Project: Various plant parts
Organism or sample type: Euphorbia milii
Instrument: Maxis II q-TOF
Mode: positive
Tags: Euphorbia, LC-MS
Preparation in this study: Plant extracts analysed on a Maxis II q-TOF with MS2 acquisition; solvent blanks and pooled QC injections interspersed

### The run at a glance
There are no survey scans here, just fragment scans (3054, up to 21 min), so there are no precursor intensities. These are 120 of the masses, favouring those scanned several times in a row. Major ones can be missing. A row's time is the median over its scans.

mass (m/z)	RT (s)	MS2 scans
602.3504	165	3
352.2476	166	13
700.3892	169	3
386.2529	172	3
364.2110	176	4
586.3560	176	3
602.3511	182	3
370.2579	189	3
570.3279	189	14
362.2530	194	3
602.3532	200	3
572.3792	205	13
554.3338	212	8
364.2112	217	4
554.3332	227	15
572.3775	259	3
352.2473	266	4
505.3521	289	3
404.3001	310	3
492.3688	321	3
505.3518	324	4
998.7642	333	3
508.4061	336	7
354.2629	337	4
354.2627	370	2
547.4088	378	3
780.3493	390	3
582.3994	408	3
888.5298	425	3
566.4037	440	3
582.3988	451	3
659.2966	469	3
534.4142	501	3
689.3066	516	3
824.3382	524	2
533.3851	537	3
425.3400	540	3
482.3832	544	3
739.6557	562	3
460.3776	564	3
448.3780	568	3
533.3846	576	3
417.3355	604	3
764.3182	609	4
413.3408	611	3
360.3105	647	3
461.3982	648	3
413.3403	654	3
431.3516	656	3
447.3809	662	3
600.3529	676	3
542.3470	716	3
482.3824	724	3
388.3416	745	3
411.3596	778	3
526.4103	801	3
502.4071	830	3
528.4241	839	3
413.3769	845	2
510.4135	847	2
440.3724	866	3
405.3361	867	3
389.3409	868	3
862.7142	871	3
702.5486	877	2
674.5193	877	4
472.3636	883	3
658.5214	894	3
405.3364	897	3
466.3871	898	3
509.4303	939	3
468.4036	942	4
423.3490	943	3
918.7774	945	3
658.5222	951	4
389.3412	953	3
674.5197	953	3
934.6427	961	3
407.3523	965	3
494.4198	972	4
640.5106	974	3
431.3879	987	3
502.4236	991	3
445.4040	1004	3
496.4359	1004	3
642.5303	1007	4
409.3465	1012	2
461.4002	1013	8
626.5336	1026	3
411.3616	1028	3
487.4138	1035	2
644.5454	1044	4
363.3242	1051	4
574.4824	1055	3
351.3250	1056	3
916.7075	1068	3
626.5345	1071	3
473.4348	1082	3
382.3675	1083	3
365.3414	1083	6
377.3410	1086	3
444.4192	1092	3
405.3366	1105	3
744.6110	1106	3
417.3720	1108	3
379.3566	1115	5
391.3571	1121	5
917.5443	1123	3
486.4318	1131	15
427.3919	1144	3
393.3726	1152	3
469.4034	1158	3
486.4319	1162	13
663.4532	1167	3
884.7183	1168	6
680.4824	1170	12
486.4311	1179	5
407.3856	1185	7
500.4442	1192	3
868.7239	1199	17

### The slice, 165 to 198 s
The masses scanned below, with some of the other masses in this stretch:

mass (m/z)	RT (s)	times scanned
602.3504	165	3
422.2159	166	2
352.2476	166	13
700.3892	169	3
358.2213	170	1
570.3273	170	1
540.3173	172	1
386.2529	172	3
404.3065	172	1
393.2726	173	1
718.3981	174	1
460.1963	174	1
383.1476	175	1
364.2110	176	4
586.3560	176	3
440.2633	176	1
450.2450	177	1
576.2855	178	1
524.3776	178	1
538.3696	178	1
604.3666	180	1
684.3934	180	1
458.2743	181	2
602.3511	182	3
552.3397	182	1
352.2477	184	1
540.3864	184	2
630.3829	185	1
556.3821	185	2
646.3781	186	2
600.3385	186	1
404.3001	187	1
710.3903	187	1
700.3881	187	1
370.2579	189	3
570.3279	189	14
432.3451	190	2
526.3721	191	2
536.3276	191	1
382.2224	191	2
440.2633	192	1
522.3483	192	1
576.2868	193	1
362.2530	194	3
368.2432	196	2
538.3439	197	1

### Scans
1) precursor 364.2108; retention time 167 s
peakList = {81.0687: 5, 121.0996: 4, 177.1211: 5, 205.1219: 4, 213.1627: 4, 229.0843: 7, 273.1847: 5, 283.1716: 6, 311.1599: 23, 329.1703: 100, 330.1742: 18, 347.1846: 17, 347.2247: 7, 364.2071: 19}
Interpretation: Ion formula probably C20H30NO5+. (p = 0.59).
Assigned peaks: 81.0687 C6H9+; 205.1219 C13H17O2+; 213.1627 C16H21+; 273.1847 C18H25O2+ (C2H5NO3 lost); 283.1716 C19H23O2+; 311.1599 C20H23O3+ (2 H2O + NH3 lost); 329.1703 C20H25O4+ (H2O + NH3 lost); 347.1846 C20H27O5+ (NH3 lost); 364.2071 C20H30NO5+ (precursor)

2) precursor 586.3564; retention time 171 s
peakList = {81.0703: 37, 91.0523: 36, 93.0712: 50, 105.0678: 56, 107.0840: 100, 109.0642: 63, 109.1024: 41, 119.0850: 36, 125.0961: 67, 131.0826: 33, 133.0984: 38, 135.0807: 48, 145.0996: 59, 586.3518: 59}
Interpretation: Ion C30H52NO10+, likely [M+NH4]+ of C30H48O10; structure open. (p = 0.94).
Assigned peaks: 81.0703 C6H9+; 91.0523 C7H7+; 93.0712 C7H9+; 105.0678 C8H9+; 107.0840 C8H11+; 109.0642 C7H9O+; 109.1024 C8H13+; 119.0850 C9H11+; 125.0961 C8H13O+; 135.0807 C9H11O+; 145.0996 C11H13+; 586.3518 C30H52NO10+ (precursor)

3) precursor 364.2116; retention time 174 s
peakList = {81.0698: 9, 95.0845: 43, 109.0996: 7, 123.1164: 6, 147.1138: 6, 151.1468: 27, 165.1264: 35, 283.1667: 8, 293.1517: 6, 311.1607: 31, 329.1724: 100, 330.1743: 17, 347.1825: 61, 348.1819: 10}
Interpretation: Ion C20H30NO5+, likely [M+NH4]+ of C20H26O5; structure open. (p = 0.98).
Assigned peaks: 81.0698 C6H9+; 95.0845 C7H11+; 109.0996 C8H13+; 123.1164 C9H15+; 151.1468 C11H19+; 165.1264 C11H17O+; 283.1667 C19H23O2+; 293.1517 C20H21O2+; 311.1607 C20H23O3+ (2 H2O + NH3 lost); 329.1724 C20H25O4+ (H2O + NH3 lost); 347.1825 C20H27O5+ (NH3 lost); 348.1819 C19H26NO5+ (CH4 lost)

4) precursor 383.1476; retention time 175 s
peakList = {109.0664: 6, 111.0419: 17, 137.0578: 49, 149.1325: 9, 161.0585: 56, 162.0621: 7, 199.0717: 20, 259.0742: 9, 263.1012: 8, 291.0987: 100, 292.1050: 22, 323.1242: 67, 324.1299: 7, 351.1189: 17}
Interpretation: Ion formula C22H23O6+; adduct and structure open. (p = 0.99). Class: 2-arylbenzofuran flavonoids.
Assigned peaks: 109.0664 C7H9O+; 111.0419 C6H7O2+; 137.0578 C8H9O2+; 161.0585 C10H9O2+; 291.0987 C19H15O3+ (C3H8O3 lost); 323.1242 C20H19O4+ (C2H4O2 lost); 351.1189 C21H19O5+ (CH4O lost)

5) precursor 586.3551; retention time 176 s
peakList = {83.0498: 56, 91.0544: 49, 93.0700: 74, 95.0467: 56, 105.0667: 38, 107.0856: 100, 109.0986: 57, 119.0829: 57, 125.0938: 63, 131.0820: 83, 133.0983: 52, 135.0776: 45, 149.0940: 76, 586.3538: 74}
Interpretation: Ion formula C30H52NO10+; adduct and structure open. A better scan would help confirm this.

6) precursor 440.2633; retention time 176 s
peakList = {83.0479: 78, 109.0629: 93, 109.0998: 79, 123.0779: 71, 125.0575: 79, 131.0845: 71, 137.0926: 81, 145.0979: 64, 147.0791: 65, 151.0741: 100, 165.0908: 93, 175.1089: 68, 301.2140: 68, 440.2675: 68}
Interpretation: Ion formula probably C23H38NO7+. (p = 0.85).
Assigned peaks: 83.0479 C5H7O+; 109.0629 C7H9O+; 109.0998 C8H13+; 131.0845 C10H11+; 147.0791 C10H11O+; 151.0741 C9H11O2+; 165.0908 C10H13O2+; 301.2140 C20H29O2+; 440.2675 C23H38NO7+ (precursor)

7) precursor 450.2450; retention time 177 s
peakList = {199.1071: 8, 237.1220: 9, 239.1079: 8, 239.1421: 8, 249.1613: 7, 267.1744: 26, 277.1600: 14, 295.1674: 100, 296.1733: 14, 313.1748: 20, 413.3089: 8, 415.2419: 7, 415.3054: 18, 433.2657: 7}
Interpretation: Ion C24H36NO7+, likely [M+NH4]+ of C24H32O7; structure open. Much of the strong signal is not assigned to this ion.

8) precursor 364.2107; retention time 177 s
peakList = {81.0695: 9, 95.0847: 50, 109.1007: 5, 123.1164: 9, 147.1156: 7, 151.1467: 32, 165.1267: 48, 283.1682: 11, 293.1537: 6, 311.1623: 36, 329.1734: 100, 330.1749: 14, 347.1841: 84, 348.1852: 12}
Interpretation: Ion C20H30NO5+, likely [M+NH4]+ of C20H26O5; structure open. (p = 0.99).
Assigned peaks: 81.0695 C6H9+; 95.0847 C7H11+; 109.1007 C8H13+; 123.1164 C9H15+; 147.1156 C11H15+; 151.1467 C11H19+; 165.1267 C11H17O+; 283.1682 C19H23O2+; 293.1537 C20H21O2+; 311.1623 C20H23O3+ (2 H2O + NH3 lost); 329.1734 C20H25O4+ (H2O + NH3 lost); 347.1841 C20H27O5+ (NH3 lost)

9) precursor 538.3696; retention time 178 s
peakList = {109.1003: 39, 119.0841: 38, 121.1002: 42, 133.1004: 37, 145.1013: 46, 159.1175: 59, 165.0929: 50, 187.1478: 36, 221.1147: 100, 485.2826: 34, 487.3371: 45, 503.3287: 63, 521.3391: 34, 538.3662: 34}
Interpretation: Ion formula probably C30H52NO7+. Another ion of the same compound would help confirm this. (p = 0.73).
Assigned peaks: 109.1003 C8H13+; 119.0841 C9H11+; 145.1013 C11H13+; 159.1175 C12H15+; 187.1478 C14H19+; 221.1147 C13H17O3+

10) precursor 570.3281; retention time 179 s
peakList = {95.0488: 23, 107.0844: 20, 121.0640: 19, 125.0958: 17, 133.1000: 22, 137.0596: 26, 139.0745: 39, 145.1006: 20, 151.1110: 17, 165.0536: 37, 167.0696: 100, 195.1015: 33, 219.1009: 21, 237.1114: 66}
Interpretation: Ion formula probably C29H48NO10+. (p = 0.76).
Assigned peaks: 95.0488 C6H7O+; 107.0844 C8H11+; 121.0640 C8H9O+; 125.0958 C8H13O+; 137.0596 C8H9O2+; 139.0745 C8H11O2+; 145.1006 C11H13+; 151.1110 C10H15O+; 165.0536 C9H9O3+; 167.0696 C9H11O3+; 195.1015 C11H15O3+; 219.1009 C13H15O3+; 237.1114 C13H17O4+

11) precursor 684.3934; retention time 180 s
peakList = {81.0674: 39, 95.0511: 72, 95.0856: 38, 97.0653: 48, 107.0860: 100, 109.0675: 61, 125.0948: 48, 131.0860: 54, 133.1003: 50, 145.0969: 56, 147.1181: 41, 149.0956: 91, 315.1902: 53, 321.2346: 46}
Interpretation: Ion formula probably C35H58NO12+. (p = 0.54).
Assigned peaks: 95.0856 C7H11+; 97.0653 C6H9O+; 107.0860 C8H11+; 125.0948 C8H13O+; 131.0860 C10H11+; 147.1181 C11H15+; 149.0956 C10H13O+

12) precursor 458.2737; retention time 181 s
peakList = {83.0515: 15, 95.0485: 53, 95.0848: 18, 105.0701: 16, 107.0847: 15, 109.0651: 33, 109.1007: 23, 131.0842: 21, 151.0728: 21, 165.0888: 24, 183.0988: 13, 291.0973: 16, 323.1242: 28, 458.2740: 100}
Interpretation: Ion formula probably C23H40NO8+. Another ion of the same compound would help confirm this. (p = 0.51).
Assigned peaks: 95.0485 C6H7O+; 95.0848 C7H11+; 105.0701 C8H9+; 107.0847 C8H11+; 109.0651 C7H9O+; 109.1007 C8H13+; 131.0842 C10H11+; 165.0888 C10H13O2+; 458.2740 C23H40NO8+ (precursor)

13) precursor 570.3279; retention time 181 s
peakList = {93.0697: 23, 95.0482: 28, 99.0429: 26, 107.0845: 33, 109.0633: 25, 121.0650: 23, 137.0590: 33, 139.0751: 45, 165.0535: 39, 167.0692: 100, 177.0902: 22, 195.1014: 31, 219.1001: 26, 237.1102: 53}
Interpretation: Ion formula probably C29H48NO10+. (p = 0.76).
Assigned peaks: 93.0697 C7H9+; 95.0482 C6H7O+; 99.0429 C5H7O2+; 107.0845 C8H11+; 109.0633 C7H9O+; 121.0650 C8H9O+; 137.0590 C8H9O2+; 139.0751 C8H11O2+; 165.0535 C9H9O3+; 167.0692 C9H11O3+; 177.0902 C11H13O2+; 195.1014 C11H15O3+; 219.1001 C13H15O3+; 237.1102 C13H17O4+

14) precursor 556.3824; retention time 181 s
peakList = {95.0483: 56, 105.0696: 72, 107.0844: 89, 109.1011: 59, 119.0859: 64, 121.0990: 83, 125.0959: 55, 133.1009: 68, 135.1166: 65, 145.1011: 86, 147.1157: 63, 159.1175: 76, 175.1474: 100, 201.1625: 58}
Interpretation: Ion C30H54NO8+, likely [M+NH4]+ of C30H50O8; structure open. (p = 0.95).
Assigned peaks: 95.0483 C6H7O+; 105.0696 C8H9+; 107.0844 C8H11+; 109.1011 C8H13+; 119.0859 C9H11+; 125.0959 C8H13O+; 135.1166 C10H15+; 145.1011 C11H13+; 147.1157 C11H15+; 159.1175 C12H15+; 175.1474 C13H19+; 201.1625 C15H21+

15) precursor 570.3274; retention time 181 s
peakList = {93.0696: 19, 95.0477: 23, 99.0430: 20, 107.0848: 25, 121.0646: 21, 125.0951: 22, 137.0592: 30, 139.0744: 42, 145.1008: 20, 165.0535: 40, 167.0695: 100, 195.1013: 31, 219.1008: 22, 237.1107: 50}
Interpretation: Ion formula probably C29H48NO10+. (p = 0.76).
Assigned peaks: 93.0696 C7H9+; 95.0477 C6H7O+; 99.0430 C5H7O2+; 107.0848 C8H11+; 121.0646 C8H9O+; 125.0951 C8H13O+; 137.0592 C8H9O2+; 139.0744 C8H11O2+; 145.1008 C11H13+; 165.0535 C9H9O3+; 167.0695 C9H11O3+; 195.1013 C11H15O3+; 219.1008 C13H15O3+; 237.1107 C13H17O4+

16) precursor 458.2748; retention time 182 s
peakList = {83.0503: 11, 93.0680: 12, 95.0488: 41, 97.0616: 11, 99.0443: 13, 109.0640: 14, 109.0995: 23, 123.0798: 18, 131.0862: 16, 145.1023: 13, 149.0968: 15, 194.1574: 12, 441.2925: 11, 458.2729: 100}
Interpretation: Ranked ion formulas (unconfirmed): C23H40NO8+ 0.72. The first would be C23H36O8 as [M+NH4]+. If C23H40NO8+: fragment formulas: 149.0968 C10H13O+, 145.1023 C11H13+, 131.0862 C10H11+, 123.0798 C8H11O+, 109.0995 C8H13+, 109.0640 C7H9O+, 99.0443 C5H7O2+, 95.0488 C6H7O+, 93.0680 C7H9+, 83.0503 C5H7O+.

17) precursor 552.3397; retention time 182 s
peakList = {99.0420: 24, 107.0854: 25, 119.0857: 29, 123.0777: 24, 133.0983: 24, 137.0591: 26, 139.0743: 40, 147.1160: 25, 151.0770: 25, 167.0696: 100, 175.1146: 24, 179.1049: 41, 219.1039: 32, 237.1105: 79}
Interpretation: No confident match or formula.

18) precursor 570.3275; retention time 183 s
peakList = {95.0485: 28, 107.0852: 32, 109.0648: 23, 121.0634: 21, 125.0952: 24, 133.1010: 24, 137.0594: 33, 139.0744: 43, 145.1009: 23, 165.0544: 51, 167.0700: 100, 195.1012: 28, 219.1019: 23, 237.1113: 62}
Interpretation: Ion formula probably C29H48NO10+. (p = 0.76).
Assigned peaks: 95.0485 C6H7O+; 107.0852 C8H11+; 109.0648 C7H9O+; 121.0634 C8H9O+; 125.0952 C8H13O+; 137.0594 C8H9O2+; 139.0744 C8H11O2+; 145.1009 C11H13+; 165.0544 C9H9O3+; 167.0700 C9H11O3+; 195.1012 C11H15O3+; 219.1019 C13H15O3+; 237.1113 C13H17O4+

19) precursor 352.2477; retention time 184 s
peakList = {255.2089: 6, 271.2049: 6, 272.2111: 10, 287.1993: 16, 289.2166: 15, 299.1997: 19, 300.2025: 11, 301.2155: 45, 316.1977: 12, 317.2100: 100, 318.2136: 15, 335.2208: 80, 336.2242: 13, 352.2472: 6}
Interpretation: Ion formula probably C20H34NO4+. (p = 0.89).
Assigned peaks: 255.2089 C19H27+; 271.2049 C19H27O+; 287.1993 C19H27O2+; 289.2166 C19H29O2+ (CH5NO2 lost); 299.1997 C20H27O2+ (2 H2O + NH3 lost); 317.2100 C20H29O3+ (H2O + NH3 lost); 335.2208 C20H31O4+ (NH3 lost); 352.2472 C20H34NO4+ (precursor)

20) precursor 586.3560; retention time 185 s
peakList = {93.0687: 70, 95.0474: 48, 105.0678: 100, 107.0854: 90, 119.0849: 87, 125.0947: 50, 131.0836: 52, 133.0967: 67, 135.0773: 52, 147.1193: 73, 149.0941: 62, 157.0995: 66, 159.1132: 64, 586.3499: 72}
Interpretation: Ion formula C30H52NO10+; adduct and structure open. (p = 0.98).
Assigned peaks: 93.0687 C7H9+; 95.0474 C6H7O+; 105.0678 C8H9+; 107.0854 C8H11+; 119.0849 C9H11+; 125.0947 C8H13O+; 131.0836 C10H11+; 149.0941 C10H13O+; 157.0995 C12H13+

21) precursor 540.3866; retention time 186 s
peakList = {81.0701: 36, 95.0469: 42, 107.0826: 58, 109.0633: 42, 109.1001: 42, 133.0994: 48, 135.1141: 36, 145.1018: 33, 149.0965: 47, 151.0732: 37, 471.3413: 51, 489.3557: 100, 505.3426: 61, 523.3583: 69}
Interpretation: Ion formula C30H54NO7+; adduct and structure open. A better scan would help confirm this. (p = 0.95).
Assigned peaks: 81.0701 C6H9+; 109.0633 C7H9O+; 109.1001 C8H13+; 145.1018 C11H13+; 149.0965 C10H13O+; 151.0732 C9H11O2+; 523.3583 C30H51O7+ (NH3 lost)

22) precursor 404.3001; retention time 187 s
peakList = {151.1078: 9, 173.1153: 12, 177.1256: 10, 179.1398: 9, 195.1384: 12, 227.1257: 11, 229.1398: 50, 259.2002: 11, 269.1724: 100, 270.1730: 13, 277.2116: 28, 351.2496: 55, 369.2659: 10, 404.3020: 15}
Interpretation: Ion formula probably C21H42NO6+. This spectrum alone may not be enough to confirm it. Much of the strong signal is not assigned to this ion.

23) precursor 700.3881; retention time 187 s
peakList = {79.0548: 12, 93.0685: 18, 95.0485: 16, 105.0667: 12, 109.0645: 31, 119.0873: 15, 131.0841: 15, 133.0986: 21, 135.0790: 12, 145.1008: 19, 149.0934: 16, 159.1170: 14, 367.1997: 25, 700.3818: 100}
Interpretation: Low-mass fragments fit 79.0548 C6H7+.

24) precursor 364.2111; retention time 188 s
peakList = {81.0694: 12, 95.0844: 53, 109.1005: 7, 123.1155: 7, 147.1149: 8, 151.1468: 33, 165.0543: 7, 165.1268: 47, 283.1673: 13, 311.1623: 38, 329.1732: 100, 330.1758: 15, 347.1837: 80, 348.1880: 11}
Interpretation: Ion C20H30NO5+, likely [M+NH4]+ of C20H26O5; structure open. (p = 0.99).
Assigned peaks: 81.0694 C6H9+; 95.0844 C7H11+; 109.1005 C8H13+; 123.1155 C9H15+; 147.1149 C11H15+; 151.1468 C11H19+; 165.0543 C9H9O3+; 165.1268 C11H17O+; 283.1673 C19H23O2+; 311.1623 C20H23O3+ (2 H2O + NH3 lost); 329.1732 C20H25O4+ (H2O + NH3 lost); 347.1837 C20H27O5+ (NH3 lost)

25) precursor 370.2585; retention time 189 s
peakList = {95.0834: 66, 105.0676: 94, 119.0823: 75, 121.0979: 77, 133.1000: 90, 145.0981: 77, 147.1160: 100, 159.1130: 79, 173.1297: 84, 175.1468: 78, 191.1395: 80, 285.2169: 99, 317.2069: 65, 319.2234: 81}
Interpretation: Ion formula probably C20H36NO5+. Much of the strong signal is not assigned to this ion.

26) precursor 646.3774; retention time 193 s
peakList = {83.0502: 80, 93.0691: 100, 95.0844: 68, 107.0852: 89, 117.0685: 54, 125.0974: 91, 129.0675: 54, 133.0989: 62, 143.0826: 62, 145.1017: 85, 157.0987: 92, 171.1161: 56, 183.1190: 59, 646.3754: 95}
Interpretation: Ranked ion formulas (unconfirmed): C30H57NNaO12+ 0.12. Low-mass fragments fit 125.0974 C8H13O+.

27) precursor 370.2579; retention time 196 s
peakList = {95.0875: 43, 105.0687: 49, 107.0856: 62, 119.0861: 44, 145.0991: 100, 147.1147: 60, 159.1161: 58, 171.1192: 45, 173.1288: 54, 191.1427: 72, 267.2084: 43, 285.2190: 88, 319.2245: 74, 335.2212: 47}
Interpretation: Neutral losses: H2O + NH3 to 335.2212.

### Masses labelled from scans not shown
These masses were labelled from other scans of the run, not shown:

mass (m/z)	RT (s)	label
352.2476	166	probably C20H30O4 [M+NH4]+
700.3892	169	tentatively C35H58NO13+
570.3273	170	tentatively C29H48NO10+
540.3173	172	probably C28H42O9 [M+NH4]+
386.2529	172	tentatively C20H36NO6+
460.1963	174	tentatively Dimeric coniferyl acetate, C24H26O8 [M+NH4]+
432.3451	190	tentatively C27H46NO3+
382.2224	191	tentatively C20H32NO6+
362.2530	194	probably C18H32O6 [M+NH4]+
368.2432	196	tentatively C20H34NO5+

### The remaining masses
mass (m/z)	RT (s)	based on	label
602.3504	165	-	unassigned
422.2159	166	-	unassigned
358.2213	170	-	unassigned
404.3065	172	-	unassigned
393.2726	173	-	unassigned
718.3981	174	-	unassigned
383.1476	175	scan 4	C22H23O6+
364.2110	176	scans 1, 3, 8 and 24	probably C20H26O5 [M+NH4]+
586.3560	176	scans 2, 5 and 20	probably C30H48O10 [M+NH4]+
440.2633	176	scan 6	tentatively C23H38NO7+
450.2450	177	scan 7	probably C24H32O7 [M+NH4]+ (the spectrum may be mixed)
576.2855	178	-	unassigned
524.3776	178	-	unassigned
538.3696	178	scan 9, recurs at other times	tentatively C30H52NO7+ (perhaps background, or a peak's tail)
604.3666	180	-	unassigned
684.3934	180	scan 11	tentatively C35H58NO12+
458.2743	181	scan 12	tentatively C23H40NO8+
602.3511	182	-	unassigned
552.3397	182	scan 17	unassigned
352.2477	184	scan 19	tentatively C20H34NO4+
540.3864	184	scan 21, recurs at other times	probably C30H54NO7+ (perhaps background, or a peak's tail)
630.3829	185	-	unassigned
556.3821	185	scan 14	probably C30H50O8 [M+NH4]+
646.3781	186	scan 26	unassigned
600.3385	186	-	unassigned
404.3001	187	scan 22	tentatively C21H42NO6+ (the spectrum may be mixed)
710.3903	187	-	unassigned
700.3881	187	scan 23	unassigned
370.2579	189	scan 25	tentatively C20H36NO5+ (the spectrum may be mixed)
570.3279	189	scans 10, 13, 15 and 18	tentatively C29H48NO10+
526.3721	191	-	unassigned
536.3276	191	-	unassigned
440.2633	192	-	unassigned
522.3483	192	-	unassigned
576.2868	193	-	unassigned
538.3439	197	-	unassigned